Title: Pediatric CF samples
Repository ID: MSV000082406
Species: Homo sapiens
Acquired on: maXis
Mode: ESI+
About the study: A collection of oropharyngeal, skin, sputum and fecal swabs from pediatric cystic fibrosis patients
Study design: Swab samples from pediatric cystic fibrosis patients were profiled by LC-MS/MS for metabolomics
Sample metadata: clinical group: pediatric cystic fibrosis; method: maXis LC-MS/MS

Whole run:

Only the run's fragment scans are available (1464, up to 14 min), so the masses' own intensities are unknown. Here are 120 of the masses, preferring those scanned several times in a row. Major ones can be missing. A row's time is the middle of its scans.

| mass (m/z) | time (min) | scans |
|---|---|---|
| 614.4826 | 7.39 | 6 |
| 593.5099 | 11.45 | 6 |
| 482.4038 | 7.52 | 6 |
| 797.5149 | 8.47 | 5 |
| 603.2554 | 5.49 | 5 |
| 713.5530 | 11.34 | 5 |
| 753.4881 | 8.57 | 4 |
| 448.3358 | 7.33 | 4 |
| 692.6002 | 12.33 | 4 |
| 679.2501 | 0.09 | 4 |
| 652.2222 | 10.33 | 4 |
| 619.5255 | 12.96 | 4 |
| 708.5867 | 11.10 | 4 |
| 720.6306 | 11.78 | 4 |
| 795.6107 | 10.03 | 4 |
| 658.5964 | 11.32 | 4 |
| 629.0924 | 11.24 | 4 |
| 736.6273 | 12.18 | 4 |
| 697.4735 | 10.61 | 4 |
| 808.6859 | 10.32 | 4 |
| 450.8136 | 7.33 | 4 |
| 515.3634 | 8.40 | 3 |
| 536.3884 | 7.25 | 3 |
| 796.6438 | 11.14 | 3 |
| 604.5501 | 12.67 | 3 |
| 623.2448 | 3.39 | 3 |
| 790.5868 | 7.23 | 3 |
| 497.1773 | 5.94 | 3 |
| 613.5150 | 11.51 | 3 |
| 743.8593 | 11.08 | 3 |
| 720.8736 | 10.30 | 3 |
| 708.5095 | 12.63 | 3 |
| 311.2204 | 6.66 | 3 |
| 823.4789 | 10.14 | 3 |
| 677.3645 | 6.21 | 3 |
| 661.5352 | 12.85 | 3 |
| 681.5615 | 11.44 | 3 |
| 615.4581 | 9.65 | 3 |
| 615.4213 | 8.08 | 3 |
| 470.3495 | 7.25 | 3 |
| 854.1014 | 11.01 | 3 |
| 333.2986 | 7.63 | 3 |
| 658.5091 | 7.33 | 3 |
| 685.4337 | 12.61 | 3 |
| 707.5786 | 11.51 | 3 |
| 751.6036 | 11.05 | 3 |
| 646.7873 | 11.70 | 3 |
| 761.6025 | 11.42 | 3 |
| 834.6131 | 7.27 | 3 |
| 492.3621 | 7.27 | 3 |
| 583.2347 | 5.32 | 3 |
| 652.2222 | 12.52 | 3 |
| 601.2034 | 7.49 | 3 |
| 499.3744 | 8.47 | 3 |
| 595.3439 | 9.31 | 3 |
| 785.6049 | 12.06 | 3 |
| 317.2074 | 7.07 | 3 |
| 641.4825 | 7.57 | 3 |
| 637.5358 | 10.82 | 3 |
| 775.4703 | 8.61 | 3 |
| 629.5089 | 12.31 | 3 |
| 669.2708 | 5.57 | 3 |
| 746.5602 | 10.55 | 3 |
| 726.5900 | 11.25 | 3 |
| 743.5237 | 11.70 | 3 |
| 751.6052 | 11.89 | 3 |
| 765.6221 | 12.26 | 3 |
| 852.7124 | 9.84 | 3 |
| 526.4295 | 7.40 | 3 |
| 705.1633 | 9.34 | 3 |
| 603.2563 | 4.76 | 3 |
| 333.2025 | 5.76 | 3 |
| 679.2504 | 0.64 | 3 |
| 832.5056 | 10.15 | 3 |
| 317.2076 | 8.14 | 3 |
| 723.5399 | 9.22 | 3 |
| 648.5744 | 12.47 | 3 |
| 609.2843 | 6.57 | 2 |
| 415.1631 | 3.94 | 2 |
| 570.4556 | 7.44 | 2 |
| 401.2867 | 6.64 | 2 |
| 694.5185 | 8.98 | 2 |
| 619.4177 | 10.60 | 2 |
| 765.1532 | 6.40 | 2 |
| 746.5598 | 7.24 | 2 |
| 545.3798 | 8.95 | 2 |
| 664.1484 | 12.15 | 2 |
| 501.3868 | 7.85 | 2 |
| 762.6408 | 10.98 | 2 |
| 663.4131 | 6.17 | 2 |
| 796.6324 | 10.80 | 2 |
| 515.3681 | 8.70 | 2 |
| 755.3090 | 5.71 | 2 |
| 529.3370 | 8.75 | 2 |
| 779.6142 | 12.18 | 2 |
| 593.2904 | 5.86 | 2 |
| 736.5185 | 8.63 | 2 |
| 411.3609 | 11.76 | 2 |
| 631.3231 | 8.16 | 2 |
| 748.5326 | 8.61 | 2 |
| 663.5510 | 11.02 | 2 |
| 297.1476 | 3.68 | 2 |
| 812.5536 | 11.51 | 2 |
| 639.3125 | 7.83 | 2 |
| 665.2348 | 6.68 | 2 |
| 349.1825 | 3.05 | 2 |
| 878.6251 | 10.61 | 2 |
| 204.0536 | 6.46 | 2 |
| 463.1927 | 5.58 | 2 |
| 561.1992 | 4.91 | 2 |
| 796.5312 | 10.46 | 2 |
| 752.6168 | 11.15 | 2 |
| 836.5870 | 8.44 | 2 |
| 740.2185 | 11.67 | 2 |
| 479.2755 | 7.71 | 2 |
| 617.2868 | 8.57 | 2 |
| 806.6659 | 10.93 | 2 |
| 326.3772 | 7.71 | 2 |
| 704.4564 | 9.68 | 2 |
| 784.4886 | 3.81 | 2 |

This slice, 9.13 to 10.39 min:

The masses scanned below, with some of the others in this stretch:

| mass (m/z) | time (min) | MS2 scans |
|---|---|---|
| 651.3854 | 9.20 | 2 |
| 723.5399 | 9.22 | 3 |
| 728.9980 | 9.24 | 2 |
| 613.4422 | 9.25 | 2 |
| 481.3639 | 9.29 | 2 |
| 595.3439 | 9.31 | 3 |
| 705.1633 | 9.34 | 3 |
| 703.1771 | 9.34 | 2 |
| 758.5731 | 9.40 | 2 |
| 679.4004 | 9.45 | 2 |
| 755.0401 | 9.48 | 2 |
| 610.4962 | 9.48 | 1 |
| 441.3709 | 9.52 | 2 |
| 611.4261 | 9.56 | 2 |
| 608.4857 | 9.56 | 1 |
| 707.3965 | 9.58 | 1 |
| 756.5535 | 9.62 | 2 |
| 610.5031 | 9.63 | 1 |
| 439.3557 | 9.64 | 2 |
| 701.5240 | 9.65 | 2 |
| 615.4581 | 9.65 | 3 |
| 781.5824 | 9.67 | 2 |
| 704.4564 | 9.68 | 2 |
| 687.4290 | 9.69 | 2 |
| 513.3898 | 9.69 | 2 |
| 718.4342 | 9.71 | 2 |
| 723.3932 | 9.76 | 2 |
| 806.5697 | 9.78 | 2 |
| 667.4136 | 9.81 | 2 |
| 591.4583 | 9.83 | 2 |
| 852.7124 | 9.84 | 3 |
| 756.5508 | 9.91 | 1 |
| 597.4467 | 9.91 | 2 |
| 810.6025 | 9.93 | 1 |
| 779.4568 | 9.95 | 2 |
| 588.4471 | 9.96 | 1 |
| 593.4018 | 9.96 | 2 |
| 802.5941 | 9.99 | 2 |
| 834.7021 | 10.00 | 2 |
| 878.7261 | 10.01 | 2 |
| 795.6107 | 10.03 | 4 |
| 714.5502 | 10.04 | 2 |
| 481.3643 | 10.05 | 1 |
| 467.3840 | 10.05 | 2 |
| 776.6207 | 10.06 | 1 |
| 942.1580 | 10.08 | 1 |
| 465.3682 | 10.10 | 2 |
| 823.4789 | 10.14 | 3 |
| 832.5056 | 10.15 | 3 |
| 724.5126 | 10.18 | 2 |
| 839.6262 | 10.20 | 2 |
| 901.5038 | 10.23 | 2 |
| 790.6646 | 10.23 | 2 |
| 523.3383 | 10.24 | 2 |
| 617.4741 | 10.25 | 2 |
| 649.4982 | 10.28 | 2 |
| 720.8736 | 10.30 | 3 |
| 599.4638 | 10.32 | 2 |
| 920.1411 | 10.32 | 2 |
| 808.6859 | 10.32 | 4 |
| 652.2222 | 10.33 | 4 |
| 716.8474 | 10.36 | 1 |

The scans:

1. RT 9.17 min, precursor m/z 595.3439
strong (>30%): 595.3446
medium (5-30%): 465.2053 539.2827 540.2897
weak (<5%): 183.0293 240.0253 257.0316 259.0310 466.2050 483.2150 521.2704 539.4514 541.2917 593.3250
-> Precursor loses C4H8 to 539.2827.

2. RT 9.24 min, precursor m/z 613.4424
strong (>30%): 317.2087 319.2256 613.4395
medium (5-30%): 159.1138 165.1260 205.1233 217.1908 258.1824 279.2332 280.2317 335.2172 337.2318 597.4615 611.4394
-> Ion formula probably C36H62NaO6+.

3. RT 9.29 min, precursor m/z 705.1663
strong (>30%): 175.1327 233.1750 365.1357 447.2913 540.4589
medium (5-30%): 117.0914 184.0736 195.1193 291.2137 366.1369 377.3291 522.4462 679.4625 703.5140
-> Small ions: 117.0914 C6H13O2+.

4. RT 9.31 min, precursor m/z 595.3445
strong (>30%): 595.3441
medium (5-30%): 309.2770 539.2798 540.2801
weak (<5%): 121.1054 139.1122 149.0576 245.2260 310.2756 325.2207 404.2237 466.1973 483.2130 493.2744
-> Small ions: 139.1122 C9H15O+.

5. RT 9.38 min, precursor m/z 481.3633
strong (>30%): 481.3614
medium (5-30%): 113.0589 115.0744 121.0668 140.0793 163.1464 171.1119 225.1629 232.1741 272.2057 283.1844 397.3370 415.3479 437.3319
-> Ion formula probably C30H50NaO3+. Another ion of the same compound would help confirm this.

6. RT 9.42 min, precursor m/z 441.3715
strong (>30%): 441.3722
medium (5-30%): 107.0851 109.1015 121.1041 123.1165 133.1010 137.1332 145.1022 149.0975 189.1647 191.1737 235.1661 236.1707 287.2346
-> Ion formula C30H49O2+; adduct and structure open.

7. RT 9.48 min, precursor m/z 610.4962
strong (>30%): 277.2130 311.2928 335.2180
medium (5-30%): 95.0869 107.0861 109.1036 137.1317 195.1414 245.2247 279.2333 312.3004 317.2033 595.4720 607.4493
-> Small ions: 137.1317 C10H17+, 107.0861 C8H11+.

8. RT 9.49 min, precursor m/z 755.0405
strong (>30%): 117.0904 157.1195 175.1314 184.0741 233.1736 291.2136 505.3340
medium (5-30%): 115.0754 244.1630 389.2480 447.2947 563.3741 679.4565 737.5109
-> Small ions: 115.0754 C6H11O2+.

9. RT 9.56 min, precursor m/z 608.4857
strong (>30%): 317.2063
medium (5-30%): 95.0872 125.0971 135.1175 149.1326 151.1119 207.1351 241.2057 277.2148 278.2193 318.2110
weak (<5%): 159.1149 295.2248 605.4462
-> Ion formula probably C36H66NO6+. Much of the strong signal is not assigned to this ion.

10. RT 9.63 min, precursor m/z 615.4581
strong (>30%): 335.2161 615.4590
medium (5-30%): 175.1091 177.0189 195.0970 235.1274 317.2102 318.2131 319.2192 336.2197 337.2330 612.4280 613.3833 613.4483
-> Ion formula probably C36H64NaO6+. A better scan would help confirm this.

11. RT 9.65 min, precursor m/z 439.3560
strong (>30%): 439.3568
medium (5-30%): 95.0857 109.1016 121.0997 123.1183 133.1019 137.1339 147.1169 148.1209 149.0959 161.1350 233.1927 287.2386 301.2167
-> Ion formula C30H47O2+; adduct and structure open.

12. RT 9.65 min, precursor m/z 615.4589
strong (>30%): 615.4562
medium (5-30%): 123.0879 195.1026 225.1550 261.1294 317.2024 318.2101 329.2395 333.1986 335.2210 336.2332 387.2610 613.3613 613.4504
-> Ion formula probably C36H64NaO6+. A better scan would help confirm this.

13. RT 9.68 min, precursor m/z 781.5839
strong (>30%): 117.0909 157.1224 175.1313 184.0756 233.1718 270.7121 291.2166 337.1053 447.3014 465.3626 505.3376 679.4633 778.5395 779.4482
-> Small ions: 157.1224 C9H17O2+, 117.0909 C6H13O2+.

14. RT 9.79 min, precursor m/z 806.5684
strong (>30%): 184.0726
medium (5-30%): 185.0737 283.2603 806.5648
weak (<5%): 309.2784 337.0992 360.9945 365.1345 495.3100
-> Lipid: PC 38:6 (C46H80NO8P, [M+H]+).
Annotated peaks:
184.0726: C5H15NO4P+

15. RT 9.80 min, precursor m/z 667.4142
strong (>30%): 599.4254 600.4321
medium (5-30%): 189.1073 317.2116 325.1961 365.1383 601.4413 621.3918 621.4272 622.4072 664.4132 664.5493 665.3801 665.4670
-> Ion formula probably C38H60NaO8+. A better scan would help confirm this.
Annotated peaks:
317.2116: C20H29O3+
325.1961: C16H30NaO5+
365.1383: C22H21O5+

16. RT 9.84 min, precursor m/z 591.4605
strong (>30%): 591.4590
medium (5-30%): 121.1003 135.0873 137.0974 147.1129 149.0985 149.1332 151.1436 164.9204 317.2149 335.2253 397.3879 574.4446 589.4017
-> Ion formula probably C36H63O6+.

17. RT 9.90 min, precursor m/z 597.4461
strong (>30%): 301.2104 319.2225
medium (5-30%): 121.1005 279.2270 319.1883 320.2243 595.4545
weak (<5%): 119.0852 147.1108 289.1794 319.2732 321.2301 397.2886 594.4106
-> Small ions: 121.1005 C9H13+. Candidate ion formulas, none certain: C33H61N2O7+ 0.36.

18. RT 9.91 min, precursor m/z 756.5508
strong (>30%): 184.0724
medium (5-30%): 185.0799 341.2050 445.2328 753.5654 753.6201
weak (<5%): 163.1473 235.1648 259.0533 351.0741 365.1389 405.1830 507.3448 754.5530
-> phosphatidylcholine; PC 34:3; C42H78NO8P; [M+H]+.
Annotated peaks:
184.0724: C5H15NO4P+
185.0799: C9H13O4+
445.2328: C22H38O7P+

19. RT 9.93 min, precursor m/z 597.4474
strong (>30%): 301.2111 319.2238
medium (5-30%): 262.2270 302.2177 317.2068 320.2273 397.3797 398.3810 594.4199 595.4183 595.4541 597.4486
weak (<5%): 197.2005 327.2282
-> Ion formula probably C36H62NaO5+.
Annotated peaks:
317.2068: C18H30NaO3+
319.2238: C18H32NaO3+
327.2282: C20H32NaO2+
597.4486: precursor

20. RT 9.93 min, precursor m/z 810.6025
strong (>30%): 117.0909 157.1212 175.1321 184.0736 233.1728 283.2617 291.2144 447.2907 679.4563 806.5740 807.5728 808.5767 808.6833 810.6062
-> Level 3: PC 38:4 | C46H84NO8P | [M+H]+. Sum composition; the individual chains are not resolved.
Annotated peaks:
117.0909: C6H13O2+
157.1212: C9H17O2+
175.1321: C9H19O3+
184.0736: C5H15NO4P+
233.1728: C12H25O4+
283.2617: C18H35O2+
291.2144: C15H31O5+
447.2907: C26H42NO3P+•
679.4563: C38H66NO7P+•
810.6062: precursor

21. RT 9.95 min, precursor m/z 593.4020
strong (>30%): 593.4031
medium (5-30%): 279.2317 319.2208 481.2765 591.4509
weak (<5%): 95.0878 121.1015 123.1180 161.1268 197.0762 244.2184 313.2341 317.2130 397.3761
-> Small ions: 121.1015 C9H13+.

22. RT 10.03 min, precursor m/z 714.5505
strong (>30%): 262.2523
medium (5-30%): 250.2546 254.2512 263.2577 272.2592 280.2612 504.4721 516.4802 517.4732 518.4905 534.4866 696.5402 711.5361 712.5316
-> A weak lead: HexCer 34:2;O3, C40H75NO9, [M+H]+.
Annotated peaks:
262.2523: C18H32N+
280.2612: C18H34NO+
517.4732: C38H61+
518.4905: C34H64NO2+ (loss of C6H12O7)
534.4866: C34H64NO3+ (loss of C6H12O6)
696.5402: C40H74NO8+ (loss of H2O)

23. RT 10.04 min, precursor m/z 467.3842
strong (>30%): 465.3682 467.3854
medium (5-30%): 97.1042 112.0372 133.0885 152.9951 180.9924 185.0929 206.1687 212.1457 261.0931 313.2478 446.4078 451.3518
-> Ion formula probably C30H52NaO2+. A better scan would help confirm this.

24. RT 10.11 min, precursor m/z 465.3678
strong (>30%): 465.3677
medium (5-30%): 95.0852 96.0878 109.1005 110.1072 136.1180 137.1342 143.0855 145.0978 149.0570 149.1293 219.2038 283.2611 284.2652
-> Ion formula probably C30H50NaO2+. Another ion of the same compound would help confirm this.

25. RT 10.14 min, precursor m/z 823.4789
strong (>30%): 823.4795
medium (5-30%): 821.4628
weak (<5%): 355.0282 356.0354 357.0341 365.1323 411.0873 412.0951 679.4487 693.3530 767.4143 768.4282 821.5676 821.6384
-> Ion formula probably C42H72NaO14+. A better scan would help confirm this.
Annotated peaks:
355.0282: C14H11O11+
365.1323: C29H17+
767.4143: C38H64NaO14+ (loss of C4H8)
768.4282: C38H65NaO14+•
823.4795: precursor

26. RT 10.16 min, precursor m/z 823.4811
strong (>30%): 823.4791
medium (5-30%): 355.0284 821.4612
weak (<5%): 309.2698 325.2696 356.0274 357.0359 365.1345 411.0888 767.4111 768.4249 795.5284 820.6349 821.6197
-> Ion formula probably C42H72NaO14+. A better scan would help confirm this.
Annotated peaks:
325.2696: C18H38NaO3+
355.0284: C14H11O11+
411.0888: C16H20NaO11+
768.4249: C38H65NaO14+•
823.4791: precursor

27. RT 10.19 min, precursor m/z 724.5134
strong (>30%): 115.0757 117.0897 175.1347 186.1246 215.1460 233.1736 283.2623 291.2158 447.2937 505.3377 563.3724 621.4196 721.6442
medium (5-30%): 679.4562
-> Precursor loses C2H7N to 679.4562. Small ions: 115.0757 C6H11O2+.

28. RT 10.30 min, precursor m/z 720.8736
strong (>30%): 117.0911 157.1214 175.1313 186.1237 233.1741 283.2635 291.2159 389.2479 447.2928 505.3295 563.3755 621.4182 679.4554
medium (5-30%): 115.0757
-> Small ions: 117.0911 C6H13O2+, 115.0757 C6H11O2+.

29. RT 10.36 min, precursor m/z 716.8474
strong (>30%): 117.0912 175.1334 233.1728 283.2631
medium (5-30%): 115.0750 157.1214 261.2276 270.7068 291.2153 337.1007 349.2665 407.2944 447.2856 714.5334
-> Small ions: 117.0912 C6H13O2+, 115.0750 C6H11O2+.

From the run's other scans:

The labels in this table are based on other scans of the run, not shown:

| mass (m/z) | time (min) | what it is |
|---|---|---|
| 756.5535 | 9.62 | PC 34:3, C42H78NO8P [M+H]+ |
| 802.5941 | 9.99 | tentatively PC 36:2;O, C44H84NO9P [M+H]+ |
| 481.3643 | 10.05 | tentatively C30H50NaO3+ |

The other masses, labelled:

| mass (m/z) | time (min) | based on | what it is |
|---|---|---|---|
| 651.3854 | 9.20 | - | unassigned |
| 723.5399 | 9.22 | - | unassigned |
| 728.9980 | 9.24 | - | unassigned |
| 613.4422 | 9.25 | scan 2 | tentatively C36H62NaO6+ |
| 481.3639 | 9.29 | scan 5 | tentatively C30H50NaO3+ |
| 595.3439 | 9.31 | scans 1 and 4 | unassigned |
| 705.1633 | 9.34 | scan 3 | unassigned |
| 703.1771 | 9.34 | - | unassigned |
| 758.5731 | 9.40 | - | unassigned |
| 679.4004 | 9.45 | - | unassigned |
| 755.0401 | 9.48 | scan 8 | unassigned |
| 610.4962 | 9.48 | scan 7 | unassigned |
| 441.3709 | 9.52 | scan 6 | probably C30H49O2+ |
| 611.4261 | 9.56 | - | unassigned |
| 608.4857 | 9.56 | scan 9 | tentatively C36H66NO6+ (the spectrum may be mixed) |
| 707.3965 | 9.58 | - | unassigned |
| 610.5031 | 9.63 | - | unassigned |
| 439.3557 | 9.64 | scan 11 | probably C30H47O2+ |
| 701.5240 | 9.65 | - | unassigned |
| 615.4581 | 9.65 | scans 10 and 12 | tentatively C36H64NaO6+ |
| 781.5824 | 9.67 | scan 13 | unassigned |
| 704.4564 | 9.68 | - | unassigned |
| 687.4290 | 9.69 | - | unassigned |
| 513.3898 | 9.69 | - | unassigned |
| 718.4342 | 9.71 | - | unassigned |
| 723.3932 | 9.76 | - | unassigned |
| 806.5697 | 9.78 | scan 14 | PC 38:6, C46H80NO8P [M+H]+ |
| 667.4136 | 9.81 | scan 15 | tentatively C38H60NaO8+ |
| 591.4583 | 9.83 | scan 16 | tentatively C36H63O6+ |
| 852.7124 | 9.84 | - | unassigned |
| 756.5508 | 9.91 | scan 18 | PC 34:3, C42H78NO8P [M+H]+ |
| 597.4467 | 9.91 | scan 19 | tentatively C36H62NaO5+ |
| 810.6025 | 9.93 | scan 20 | PC 38:4, C46H84NO8P [M+H]+ |
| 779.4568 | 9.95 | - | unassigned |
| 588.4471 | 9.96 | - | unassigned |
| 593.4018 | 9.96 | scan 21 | unassigned |
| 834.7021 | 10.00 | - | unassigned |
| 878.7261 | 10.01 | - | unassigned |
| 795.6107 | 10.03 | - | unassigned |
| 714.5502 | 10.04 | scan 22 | tentatively HexCer 34:2;O3, C40H75NO9 [M+H]+ |
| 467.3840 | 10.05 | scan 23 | tentatively C30H52NaO2+ |
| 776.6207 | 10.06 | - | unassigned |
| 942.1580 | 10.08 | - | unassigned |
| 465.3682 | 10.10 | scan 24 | tentatively C30H50NaO2+ |
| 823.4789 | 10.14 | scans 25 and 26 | tentatively C42H72NaO14+ |
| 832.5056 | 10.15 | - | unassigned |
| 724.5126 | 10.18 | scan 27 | unassigned |
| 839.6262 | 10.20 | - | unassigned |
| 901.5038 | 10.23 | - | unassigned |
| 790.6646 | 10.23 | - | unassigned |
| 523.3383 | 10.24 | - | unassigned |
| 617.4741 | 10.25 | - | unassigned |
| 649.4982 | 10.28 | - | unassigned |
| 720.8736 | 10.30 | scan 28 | unassigned |
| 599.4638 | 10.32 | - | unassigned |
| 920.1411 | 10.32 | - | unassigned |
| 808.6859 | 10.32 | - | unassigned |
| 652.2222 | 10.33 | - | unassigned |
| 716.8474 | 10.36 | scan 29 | unassigned |